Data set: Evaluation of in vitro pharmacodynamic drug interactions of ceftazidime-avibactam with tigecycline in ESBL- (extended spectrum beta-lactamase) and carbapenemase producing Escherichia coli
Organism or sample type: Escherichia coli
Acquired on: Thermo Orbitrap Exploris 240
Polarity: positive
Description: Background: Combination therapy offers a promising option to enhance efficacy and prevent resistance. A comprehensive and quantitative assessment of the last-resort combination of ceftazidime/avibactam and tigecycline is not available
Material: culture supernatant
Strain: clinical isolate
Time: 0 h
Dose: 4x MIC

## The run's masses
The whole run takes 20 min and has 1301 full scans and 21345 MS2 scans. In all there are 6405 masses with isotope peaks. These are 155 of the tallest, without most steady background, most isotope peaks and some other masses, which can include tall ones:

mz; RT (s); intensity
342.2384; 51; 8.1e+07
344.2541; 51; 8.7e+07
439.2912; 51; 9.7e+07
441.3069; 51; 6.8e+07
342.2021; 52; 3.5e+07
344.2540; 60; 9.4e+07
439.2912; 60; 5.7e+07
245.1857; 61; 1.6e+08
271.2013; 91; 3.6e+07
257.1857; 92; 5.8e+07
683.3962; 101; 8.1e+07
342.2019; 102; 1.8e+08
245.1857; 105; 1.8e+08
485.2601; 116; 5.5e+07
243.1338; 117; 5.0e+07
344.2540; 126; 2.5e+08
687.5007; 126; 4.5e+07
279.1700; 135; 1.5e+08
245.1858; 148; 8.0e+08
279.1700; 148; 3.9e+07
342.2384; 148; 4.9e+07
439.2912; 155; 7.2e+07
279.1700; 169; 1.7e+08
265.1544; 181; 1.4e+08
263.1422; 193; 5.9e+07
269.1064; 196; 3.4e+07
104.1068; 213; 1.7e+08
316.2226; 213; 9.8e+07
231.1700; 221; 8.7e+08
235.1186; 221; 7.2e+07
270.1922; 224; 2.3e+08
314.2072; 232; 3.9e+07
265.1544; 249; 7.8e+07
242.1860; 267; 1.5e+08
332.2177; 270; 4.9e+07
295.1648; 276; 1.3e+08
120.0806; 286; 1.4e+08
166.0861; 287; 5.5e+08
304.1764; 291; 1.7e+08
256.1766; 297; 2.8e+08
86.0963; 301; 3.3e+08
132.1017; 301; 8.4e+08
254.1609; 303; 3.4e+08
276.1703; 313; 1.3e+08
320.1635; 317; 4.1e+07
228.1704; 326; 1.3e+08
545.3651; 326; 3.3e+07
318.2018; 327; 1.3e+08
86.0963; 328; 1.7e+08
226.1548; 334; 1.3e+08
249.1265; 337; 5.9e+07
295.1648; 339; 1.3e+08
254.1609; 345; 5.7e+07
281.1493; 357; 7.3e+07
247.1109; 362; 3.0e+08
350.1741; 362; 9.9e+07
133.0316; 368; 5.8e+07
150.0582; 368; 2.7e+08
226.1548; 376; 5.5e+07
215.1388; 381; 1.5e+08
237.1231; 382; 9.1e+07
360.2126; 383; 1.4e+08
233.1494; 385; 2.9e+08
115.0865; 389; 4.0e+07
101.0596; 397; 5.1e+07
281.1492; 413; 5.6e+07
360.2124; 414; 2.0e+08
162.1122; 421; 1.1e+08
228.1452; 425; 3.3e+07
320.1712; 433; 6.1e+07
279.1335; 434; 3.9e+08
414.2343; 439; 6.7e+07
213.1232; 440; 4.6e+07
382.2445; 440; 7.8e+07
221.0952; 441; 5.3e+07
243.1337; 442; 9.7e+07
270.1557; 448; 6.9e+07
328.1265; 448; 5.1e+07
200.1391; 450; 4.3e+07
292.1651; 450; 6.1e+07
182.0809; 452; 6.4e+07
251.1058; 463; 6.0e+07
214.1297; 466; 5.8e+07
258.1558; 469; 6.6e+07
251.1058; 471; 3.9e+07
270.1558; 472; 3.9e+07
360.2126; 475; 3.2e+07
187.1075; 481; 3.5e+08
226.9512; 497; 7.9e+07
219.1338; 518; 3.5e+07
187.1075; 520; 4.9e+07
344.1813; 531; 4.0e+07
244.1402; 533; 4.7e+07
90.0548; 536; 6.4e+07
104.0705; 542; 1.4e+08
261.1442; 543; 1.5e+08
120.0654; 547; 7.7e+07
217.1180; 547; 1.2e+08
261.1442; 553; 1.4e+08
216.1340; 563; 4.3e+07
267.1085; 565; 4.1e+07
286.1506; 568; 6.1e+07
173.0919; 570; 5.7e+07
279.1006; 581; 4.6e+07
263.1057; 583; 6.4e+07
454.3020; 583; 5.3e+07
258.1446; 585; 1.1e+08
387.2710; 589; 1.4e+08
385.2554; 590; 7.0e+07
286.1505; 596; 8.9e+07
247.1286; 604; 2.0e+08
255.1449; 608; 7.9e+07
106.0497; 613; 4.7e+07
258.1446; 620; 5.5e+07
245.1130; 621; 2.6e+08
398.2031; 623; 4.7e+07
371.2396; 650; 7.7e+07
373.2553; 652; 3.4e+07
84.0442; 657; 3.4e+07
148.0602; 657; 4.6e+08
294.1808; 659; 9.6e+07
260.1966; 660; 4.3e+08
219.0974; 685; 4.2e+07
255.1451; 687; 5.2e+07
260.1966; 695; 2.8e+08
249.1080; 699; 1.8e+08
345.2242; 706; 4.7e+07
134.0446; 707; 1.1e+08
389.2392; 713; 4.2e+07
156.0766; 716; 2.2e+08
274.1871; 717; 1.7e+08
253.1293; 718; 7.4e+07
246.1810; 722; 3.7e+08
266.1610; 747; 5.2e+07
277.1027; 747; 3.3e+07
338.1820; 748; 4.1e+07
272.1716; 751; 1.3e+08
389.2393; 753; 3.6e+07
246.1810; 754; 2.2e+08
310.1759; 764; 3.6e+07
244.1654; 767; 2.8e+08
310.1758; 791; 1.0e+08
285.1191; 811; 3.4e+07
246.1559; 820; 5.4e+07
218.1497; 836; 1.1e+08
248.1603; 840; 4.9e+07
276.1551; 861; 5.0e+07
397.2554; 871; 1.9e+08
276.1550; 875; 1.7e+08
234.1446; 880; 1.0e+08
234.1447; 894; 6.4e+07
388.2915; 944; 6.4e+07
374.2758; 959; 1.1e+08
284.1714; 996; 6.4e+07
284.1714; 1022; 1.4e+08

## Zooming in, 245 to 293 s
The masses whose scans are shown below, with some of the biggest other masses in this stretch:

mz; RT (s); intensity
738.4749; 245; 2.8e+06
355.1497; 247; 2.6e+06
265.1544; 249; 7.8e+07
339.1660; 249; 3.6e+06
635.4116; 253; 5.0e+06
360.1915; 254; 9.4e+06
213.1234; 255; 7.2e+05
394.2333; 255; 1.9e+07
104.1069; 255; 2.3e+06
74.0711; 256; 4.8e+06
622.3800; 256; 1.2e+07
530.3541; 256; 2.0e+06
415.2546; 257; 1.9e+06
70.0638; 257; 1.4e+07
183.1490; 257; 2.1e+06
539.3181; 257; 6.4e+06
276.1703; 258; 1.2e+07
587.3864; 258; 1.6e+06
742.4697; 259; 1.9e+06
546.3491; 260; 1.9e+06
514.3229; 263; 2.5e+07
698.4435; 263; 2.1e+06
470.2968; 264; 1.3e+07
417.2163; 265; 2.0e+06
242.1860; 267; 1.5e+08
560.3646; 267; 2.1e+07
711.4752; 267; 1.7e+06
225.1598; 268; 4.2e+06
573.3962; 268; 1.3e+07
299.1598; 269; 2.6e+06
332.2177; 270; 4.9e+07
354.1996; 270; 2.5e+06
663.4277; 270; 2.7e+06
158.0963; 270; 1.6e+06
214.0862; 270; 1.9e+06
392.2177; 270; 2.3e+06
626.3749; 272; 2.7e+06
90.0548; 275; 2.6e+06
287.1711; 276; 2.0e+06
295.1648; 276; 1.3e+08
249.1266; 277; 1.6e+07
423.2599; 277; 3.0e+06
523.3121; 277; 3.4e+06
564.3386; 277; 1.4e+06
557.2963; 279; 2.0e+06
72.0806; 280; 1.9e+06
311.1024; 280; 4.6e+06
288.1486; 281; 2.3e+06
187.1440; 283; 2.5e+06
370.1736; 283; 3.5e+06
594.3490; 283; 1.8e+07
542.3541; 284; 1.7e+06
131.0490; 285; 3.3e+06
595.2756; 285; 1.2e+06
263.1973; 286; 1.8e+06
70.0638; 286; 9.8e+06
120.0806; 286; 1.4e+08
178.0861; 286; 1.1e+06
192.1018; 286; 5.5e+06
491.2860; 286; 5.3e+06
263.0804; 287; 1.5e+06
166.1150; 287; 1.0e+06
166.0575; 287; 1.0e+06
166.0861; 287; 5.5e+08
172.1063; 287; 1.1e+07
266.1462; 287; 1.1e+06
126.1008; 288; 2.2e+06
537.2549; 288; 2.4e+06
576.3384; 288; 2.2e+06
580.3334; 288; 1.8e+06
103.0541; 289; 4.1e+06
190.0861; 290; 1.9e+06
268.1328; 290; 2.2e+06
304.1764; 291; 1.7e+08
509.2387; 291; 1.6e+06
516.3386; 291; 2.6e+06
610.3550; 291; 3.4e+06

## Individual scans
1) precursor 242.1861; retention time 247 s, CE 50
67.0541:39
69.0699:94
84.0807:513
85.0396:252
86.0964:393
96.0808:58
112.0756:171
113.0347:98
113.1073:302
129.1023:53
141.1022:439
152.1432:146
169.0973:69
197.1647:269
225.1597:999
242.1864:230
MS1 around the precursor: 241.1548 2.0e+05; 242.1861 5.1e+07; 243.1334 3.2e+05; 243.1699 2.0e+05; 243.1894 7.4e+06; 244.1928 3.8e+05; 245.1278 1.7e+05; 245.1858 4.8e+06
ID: The ion is C12H24N3O2+. Confidence 0.98.
Peak formulas, by exact mass: 242.1864: C12H24N3O2+ (precursor) | 225.1597: C12H21N2O2+ | 197.1647: C11H21N2O+ | 169.0973: C8H13N2O2+ | 152.1432: C10H18N+ | 141.1022: C7H13N2O+ | 129.1023: C6H13N2O+ | 113.1073: C6H13N2+ | 113.0347: C4H5N2O2+ | 112.0756: C6H10NO+ | 96.0808: C6H10N+ | 86.0964: C5H12N+ | 85.0396: C3H5N2O+ | 84.0807: C5H10N+ | 69.0699: C5H9+

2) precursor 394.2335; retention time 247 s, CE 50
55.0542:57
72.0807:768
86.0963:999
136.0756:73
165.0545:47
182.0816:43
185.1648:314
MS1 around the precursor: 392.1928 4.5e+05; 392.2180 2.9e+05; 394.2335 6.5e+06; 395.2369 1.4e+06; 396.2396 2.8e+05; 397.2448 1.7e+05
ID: The ion is C20H32N3O5+. Confidence 1.00. Likely class: Polypeptides.
Peak formulas, by exact mass: 185.1648: C10H21N2O+ | 182.0816: C9H12NO3+ | 165.0545: C9H9O3+ | 136.0756: C8H10NO+ | 86.0963: C5H12N+ | 72.0807: C4H10N+ | 55.0542: C4H7+

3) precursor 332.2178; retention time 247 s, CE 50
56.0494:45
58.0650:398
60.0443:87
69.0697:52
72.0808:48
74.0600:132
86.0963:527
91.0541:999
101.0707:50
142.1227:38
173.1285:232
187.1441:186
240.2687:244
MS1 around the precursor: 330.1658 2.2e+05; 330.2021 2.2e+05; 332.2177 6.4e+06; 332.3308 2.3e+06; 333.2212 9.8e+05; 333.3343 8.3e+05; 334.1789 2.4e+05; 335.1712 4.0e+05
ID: C15H30N3O5+; most likely C15H29N3O5 as [M+H]+. No structure assigned. Confidence 0.98.
Peak formulas, by exact mass: 187.1441: C9H19N2O2+ | 173.1285: C8H17N2O2+ | 101.0707: C4H9N2O+ | 91.0541: C7H7+ | 86.0963: C5H12N+ | 74.0600: C3H8NO+ | 72.0808: C4H10N+ | 69.0697: C5H9+ | 60.0443: C2H6NO+ | 58.0650: C3H8N+ | 56.0494: C3H6N+
Possible structures for C15H29N3O5 [M+H]+ (probability): Ile-Thr-Val, CCC(C)C(N)C(=O)NC(C(=O)NC(C(=O)O)C(C)C)C(C)O (50%) | Leu-Thr-Val, CC(C)CC(N)C(=O)NC(C(=O)NC(C(=O)O)C(C)C)C(C)O (8%) | not listed (42%)

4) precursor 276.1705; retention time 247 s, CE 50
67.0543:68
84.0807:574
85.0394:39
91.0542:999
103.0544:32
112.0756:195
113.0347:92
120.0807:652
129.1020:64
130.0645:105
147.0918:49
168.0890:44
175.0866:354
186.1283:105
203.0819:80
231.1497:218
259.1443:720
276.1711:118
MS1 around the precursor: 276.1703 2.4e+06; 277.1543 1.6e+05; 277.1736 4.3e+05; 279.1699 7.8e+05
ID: C15H22N3O2+; most likely C15H21N3O2 as [M+H]+. No structure assigned. Confidence 0.97. Likely class: Carboxylic acids and derivatives.
Peak formulas, by exact mass: 276.1711: C15H22N3O2+ (precursor) | 259.1443: C15H19N2O2+ | 231.1497: C14H19N2O+ | 203.0819: C11H11N2O2+ | 186.1283: C13H16N+ | 175.0866: C10H11N2O+ | 147.0918: C9H11N2+ | 130.0645: C9H8N+ | 129.1020: C6H13N2O+ | 120.0807: C8H10N+ | 113.0347: C4H5N2O2+ | 112.0756: C6H10NO+ | 91.0542: C7H7+ | 84.0807: C5H10N+ | 67.0543: C5H7+
Possible structures for C15H21N3O2 [M+H]+ (probability): 3-(4-aminobutyl)-6-benzylpiperazine-2,5-dione, NCCCCC1NC(=O)C(Cc2ccccc2)NC1=O (17%) | CC(C)(N)CC1NC(=O)C(Cc2ccccc2)NC1=O (in silico) (5%) | not listed (78%)

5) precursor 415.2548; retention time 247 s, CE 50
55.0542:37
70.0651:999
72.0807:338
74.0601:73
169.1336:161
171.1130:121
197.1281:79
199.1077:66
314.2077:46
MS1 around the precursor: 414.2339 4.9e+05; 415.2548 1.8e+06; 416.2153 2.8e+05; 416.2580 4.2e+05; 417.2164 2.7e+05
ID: C19H35N4O6+; most likely C19H34N4O6 as [M+H]+. No structure assigned. Confidence 1.00. Likely class: Polypeptides.
Peak formulas, by exact mass: 314.2077: C15H28N3O4+ | 199.1077: C9H15N2O3+ | 197.1281: C10H17N2O2+ | 171.1130: C8H15N2O2+ | 169.1336: C9H17N2O+ | 74.0601: C3H8NO+ | 72.0807: C4H10N+ | 70.0651: C4H8N+
Possible structures for C19H34N4O6 [M+H]+ (probability): CC(C)C(NC(=O)C(NC(=O)C1CCCN1C(=O)C(N)C(C)O)C(C)C)C(=O)O (in silico) (21%) | not listed (79%)

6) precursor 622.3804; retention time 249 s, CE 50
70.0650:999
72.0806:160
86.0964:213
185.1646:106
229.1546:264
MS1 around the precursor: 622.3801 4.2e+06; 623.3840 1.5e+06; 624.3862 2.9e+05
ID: C31H52N5O8+ fits the precursor's mass; [M+H]+ of C31H51N5O8. Structure not assigned.
Peak formulas, by exact mass: 229.1546: C11H21N2O3+ | 185.1646: C10H21N2O+ | 86.0964: C5H12N+ | 72.0806: C4H10N+ | 70.0650: C4H8N+

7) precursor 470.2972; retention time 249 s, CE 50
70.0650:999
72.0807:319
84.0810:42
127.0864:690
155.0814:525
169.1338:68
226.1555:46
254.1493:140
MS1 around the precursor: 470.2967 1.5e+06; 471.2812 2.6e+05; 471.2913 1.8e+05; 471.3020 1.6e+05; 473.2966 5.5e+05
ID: The ion is C22H40N5O6+. Confidence 0.99. Likely class: Polypeptides.
Peak formulas, by exact mass: 254.1493: C12H20N3O3+ | 226.1555: C11H20N3O2+ | 169.1338: C9H17N2O+ | 155.0814: C7H11N2O2+ | 127.0864: C6H11N2O+ | 84.0810: C5H10N+ | 72.0807: C4H10N+ | 70.0650: C4H8N+

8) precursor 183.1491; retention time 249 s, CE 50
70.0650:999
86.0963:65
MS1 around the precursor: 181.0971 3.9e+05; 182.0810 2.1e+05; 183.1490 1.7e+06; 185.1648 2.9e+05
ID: The ion is C10H19N2O+. Confidence 1.00. Likely class: Carboxylic acids and derivatives.
Peak formulas, by exact mass: 86.0963: C5H12N+ | 70.0650: C4H8N+

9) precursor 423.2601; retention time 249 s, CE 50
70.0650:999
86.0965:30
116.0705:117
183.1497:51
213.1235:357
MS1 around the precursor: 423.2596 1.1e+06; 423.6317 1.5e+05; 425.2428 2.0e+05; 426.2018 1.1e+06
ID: C21H35N4O5+; most likely C21H34N4O5 as [M+H]+. No structure assigned. Confidence 0.99. Likely class: Polypeptides.
Peak formulas, by exact mass: 213.1235: C10H17N2O3+ | 183.1497: C10H19N2O+ | 116.0705: C5H10NO2+ | 70.0650: C4H8N+
Possible structures for C21H34N4O5 [M+H]+ (probability): CC(C)CC(NC(=O)C1CCCN1)C(=O)N1CCCC1C(=O)N1CCCC1C(=O)O (in silico) (7%) | CCC(C)C(NC(=O)C1CCCN1)C(=O)N1CCCC1C(=O)N1CCCC1C(=O)O (in silico) (6%) | not listed (87%)

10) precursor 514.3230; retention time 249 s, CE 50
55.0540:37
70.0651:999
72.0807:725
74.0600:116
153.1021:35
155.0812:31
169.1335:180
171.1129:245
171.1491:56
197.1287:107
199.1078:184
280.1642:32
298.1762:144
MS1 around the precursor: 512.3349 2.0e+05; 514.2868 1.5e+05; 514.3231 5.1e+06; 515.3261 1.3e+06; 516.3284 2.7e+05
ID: C24H44N5O7+; most likely C24H43N5O7 as [M+H]+. No structure assigned. Confidence 0.99. Likely class: Polypeptides.
Peak formulas, by exact mass: 298.1762: C14H24N3O4+ | 199.1078: C9H15N2O3+ | 197.1287: C10H17N2O2+ | 171.1491: C9H19N2O+ | 171.1129: C8H15N2O2+ | 169.1335: C9H17N2O+ | 74.0600: C3H8NO+ | 72.0807: C4H10N+ | 70.0651: C4H8N+
Possible structures for C24H43N5O7 [M+H]+ (probability): CC(C)C(NC(=O)C(NC(=O)C(NC(=O)C1CCCN1C(=O)C(N)C(C)O)C(C)C)C(C)C)C(=O)O (in silico) (22%) | not listed (78%)

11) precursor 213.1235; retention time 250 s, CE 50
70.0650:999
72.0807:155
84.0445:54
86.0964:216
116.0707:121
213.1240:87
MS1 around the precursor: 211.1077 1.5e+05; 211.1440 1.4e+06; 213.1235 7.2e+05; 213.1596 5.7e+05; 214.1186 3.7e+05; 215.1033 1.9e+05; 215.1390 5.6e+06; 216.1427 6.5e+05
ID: C10H17N2O3+; most likely C10H16N2O3 as [M+H]+. No structure assigned. Confidence 1.00. Likely class: Carboxylic acids and derivatives.
Peak formulas, by exact mass: 213.1240: C10H17N2O3+ (precursor) | 116.0707: C5H10NO2+ | 86.0964: C5H12N+ | 84.0445: C4H6NO+ | 72.0807: C4H10N+ | 70.0650: C4H8N+
Possible structures for C10H16N2O3 [M+H]+ (probability): Pro-Pro, O=C(O)C1CCCN1C(=O)C1CCCN1 (56%) | not listed (44%)

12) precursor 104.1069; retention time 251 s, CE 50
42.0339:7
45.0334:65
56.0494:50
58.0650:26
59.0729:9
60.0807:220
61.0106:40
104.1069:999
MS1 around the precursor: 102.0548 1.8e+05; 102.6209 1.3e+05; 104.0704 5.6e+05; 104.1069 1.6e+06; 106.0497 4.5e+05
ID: Choline, C5H14NO, [M]+, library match (level 2). SMILES C[N+](C)(C)CCO. Belongs to Organic nitrogen compounds > Organonitrogen compounds.
Peak formulas, by exact mass: 104.1069: C5H14NO+ (precursor) | 60.0807: C3H10N+ protonated trimethylamine | 58.0650: C3H8N+ dimethyliminium | 45.0334: C2H5O+

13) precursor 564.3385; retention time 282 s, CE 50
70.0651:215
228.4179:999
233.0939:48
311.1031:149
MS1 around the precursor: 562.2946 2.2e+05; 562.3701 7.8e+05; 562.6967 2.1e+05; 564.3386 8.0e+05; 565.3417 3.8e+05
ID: Ion formula probably C26H47N5NaO7+. Another ion of the same compound would help confirm this. Some main peaks are unassigned, so the spectrum may be mixed.

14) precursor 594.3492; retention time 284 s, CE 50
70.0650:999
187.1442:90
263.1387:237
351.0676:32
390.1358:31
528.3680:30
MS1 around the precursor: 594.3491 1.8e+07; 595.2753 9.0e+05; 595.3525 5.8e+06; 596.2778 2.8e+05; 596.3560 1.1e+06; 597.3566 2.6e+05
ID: Ion formula probably C29H48N5O8+. Confidence 0.76.
Peak formulas, by exact mass: 263.1387: C14H19N2O3+ | 187.1442: C9H19N2O2+ | 70.0650: C4H8N+

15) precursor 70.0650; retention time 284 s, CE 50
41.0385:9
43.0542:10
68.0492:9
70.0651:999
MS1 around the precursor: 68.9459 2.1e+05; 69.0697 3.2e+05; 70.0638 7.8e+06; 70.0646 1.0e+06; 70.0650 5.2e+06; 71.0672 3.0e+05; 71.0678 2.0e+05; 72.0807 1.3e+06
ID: The ion is C4H8N+. Confidence 0.99.
Peak formulas, by exact mass: 70.0651: C4H8N+ (precursor) | 43.0542: C3H7+ | 41.0385: C3H5+

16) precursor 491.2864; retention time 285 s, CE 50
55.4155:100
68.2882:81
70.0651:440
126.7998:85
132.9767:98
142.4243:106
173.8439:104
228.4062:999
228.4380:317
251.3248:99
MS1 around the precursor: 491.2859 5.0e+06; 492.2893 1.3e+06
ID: The ion is C25H39N4O6+. A better scan would help confirm this. Some main peaks are unassigned, so the spectrum may be mixed.

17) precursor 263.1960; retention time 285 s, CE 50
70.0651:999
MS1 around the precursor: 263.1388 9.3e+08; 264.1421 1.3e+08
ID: The ion is C12H27N2O4+. Another ion of the same compound would help confirm this. Confidence 0.92. The spectrum may be mixed.
Peak formulas, by exact mass: 70.0651: C4H8N+

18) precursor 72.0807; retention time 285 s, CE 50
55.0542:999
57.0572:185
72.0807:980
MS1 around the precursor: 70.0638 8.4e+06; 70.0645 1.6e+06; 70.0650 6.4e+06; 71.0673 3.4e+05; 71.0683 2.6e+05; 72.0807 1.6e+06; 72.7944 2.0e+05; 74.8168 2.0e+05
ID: The ion is C4H10N+. Possibly formed in the source. Confidence 1.00.
Peak formulas, by exact mass: 72.0807: C4H10N+ (precursor) | 55.0542: C4H7+

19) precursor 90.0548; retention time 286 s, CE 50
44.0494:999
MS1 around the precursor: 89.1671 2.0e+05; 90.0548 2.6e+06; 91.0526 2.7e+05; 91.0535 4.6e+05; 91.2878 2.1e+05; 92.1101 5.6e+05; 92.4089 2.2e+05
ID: C3H8NO2+; most likely C3H7NO2 as [M+H]+. No structure assigned. A better scan would help confirm this. Confidence 0.78.
Peak formulas, by exact mass: 44.0494: C2H6N+
Possible structures for C3H7NO2 [M+H]+ (probability): Alanine, CC(N)C(=O)O (20%) | not listed (80%)

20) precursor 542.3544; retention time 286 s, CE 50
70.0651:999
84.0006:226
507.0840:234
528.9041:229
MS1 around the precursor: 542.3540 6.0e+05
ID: C26H48N5O7+; most likely C26H47N5O7 as [M+H]+. No structure assigned. A better scan would help confirm this. Confidence 0.82.
Peak formulas, by exact mass: 70.0651: C4H8N+

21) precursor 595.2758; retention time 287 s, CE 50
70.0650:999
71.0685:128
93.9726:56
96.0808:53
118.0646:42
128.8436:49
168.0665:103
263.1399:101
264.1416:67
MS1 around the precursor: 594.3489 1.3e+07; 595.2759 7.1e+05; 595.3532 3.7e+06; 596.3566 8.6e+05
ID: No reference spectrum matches. No confident formula. Fragments with one fitting formula: 96.0808 C6H10N+, 70.0650 C4H8N+. The spectrum may be mixed.

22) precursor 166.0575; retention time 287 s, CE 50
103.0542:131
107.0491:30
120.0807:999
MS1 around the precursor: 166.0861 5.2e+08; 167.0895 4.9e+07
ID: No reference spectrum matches. No confident formula. Fragments with one fitting formula: 120.0807 C8H10N+, 103.0542 C8H7+. The spectrum may be mixed.

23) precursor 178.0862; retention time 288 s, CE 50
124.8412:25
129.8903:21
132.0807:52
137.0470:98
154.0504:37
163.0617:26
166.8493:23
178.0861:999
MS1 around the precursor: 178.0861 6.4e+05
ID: C10H12NO2+; most likely C10H11NO2 as [M+H]+. No structure assigned. Confidence 0.70.
Peak formulas, by exact mass: 178.0861: C10H12NO2+ (precursor) | 163.0617: C9H9NO2+• | 137.0470: C7H7NO2+• | 132.0807: C9H10N+

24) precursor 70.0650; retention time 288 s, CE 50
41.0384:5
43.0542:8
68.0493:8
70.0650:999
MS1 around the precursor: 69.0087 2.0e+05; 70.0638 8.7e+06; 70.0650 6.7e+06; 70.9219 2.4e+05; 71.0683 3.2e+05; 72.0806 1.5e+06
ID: The ion is C4H8N+. Confidence 0.99.
Peak formulas, by exact mass: 70.0650: C4H8N+ (precursor) | 43.0542: C3H7+ | 41.0384: C3H5+

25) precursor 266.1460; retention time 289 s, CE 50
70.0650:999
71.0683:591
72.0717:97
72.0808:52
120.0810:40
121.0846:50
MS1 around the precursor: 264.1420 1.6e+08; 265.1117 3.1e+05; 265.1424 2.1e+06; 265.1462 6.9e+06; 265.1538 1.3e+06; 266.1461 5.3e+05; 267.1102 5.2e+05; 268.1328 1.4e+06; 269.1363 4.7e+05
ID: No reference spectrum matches. No confident formula. Fragments with one fitting formula: 72.0808 C4H10N+, 70.0650 C4H8N+.

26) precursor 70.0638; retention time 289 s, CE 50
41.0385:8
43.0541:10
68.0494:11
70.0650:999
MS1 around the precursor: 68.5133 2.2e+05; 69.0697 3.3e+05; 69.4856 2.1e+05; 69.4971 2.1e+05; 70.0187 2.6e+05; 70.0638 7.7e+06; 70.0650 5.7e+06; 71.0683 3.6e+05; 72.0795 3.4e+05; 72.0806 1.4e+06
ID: Ion formula probably C4H8N+. Confidence 0.88.
Peak formulas, by exact mass: 70.0650: C4H8N+ (precursor) | 43.0541: C3H7+ | 41.0385: C3H5+

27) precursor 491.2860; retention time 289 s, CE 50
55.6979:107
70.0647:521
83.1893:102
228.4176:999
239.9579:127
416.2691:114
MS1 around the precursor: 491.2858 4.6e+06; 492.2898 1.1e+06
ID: The ion is C25H39N4O6+. A better scan would help confirm this. Some main peaks are unassigned, so the spectrum may be mixed.

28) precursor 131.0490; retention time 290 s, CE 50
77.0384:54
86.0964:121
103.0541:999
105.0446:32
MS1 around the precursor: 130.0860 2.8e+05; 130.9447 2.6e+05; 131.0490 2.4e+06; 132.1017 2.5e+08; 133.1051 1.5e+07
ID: Level 4: C9H7O+.
Peak formulas, by exact mass: 103.0541: C8H7+ | 77.0384: C6H5+

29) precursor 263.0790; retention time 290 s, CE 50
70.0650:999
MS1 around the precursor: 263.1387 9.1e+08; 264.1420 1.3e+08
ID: The ion is C11H16KN2O3+. Another ion of the same compound would help confirm this. Confidence 0.98. The spectrum may be mixed.
Peak formulas, by exact mass: 70.0650: C4H8N+

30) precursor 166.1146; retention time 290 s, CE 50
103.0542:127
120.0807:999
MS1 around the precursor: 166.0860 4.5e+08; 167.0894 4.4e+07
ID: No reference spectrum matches. No confident formula. The spectrum may be mixed.

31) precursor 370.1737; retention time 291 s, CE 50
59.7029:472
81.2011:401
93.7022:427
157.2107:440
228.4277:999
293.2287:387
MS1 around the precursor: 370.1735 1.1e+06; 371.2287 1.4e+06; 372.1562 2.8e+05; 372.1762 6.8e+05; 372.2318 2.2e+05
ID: The ion is C15H29KN3O5+. Another ion of the same compound would help confirm this. Some main peaks are unassigned, so the spectrum may be mixed.

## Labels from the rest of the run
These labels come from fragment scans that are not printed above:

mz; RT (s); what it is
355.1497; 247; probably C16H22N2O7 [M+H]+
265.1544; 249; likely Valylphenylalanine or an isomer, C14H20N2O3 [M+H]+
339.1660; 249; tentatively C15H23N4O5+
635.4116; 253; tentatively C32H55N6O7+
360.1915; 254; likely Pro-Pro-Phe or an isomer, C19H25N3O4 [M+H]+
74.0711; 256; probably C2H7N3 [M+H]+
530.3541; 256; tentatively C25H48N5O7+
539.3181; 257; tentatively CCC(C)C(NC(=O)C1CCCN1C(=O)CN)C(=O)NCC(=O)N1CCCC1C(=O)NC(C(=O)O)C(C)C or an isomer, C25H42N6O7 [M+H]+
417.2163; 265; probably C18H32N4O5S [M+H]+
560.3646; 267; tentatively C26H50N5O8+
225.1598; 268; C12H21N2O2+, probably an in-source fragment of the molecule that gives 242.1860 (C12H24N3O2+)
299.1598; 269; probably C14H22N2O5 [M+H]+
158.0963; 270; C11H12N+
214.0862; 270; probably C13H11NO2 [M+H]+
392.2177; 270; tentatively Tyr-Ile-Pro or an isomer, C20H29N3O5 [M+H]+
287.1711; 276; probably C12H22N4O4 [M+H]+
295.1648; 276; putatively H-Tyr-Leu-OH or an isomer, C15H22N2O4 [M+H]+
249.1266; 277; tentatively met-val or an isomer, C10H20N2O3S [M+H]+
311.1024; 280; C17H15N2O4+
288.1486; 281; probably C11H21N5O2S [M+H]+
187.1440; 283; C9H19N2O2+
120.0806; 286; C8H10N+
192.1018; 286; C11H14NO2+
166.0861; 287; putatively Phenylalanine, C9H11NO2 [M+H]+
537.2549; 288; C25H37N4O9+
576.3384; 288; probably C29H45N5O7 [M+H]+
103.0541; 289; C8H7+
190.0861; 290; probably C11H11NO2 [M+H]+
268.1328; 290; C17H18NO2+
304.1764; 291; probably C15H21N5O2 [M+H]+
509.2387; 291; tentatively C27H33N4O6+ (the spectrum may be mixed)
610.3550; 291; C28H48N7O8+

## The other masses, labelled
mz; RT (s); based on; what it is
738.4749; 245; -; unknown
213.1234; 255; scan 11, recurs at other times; probably C10H16N2O3 [M+H]+ (perhaps background, or a peak's tail)
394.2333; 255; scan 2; C20H32N3O5+
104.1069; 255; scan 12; putatively Choline, C5H14NO [M]+
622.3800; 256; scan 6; probably C31H51N5O8 [M+H]+
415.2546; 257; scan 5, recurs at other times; probably C19H34N4O6 [M+H]+ (perhaps background, or a peak's tail)
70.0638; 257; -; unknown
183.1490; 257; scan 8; C10H19N2O+
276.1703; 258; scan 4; probably C15H21N3O2 [M+H]+
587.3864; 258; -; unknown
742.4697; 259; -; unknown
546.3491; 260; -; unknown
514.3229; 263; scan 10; probably C24H43N5O7 [M+H]+
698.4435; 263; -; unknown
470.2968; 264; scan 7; C22H40N5O6+
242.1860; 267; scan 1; C12H24N3O2+
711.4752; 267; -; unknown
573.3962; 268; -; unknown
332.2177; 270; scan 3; probably C15H29N3O5 [M+H]+
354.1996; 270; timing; probably [M+Na]+ of the molecule that gives 332.2177 (C15H29N3O5)
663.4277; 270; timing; probably [2M+H]+ of the molecule that gives 332.2177 (C15H29N3O5)
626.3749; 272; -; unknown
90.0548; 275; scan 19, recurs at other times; probably C3H7NO2 [M+H]+ (perhaps background, or a peak's tail)
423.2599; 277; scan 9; probably C21H34N4O5 [M+H]+
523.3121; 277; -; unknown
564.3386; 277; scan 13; tentatively C26H47N5NaO7+ (the spectrum may be mixed)
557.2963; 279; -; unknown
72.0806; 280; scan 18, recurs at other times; C4H10N+ (perhaps background, or a peak's tail)
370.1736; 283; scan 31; probably C15H29KN3O5+ (the spectrum may be mixed)
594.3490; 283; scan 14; tentatively C29H48N5O8+
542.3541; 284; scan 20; probably C26H47N5O7 [M+H]+
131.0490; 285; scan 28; C9H7O+
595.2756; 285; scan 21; unknown
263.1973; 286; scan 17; probably C12H27N2O4+ (the spectrum may be mixed)
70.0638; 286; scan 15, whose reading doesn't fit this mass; unknown
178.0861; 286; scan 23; probably C10H11NO2 [M+H]+
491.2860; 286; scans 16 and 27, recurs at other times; probably C25H39N4O6+ (the spectrum may be mixed) (perhaps background, or a peak's tail)
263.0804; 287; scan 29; probably C11H16KN2O3+ (the spectrum may be mixed)
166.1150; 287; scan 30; unknown
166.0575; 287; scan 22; unknown
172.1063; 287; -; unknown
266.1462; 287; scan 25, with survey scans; probably an isotope peak of 263.1387
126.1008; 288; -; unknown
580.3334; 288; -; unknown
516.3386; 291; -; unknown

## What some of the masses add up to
- At 270 s, 3 masses probably come from one molecule, C15H29N3O5: 332.2177 [M+H]+, 354.1996 [M+Na]+ and 663.4277 [2M+H]+.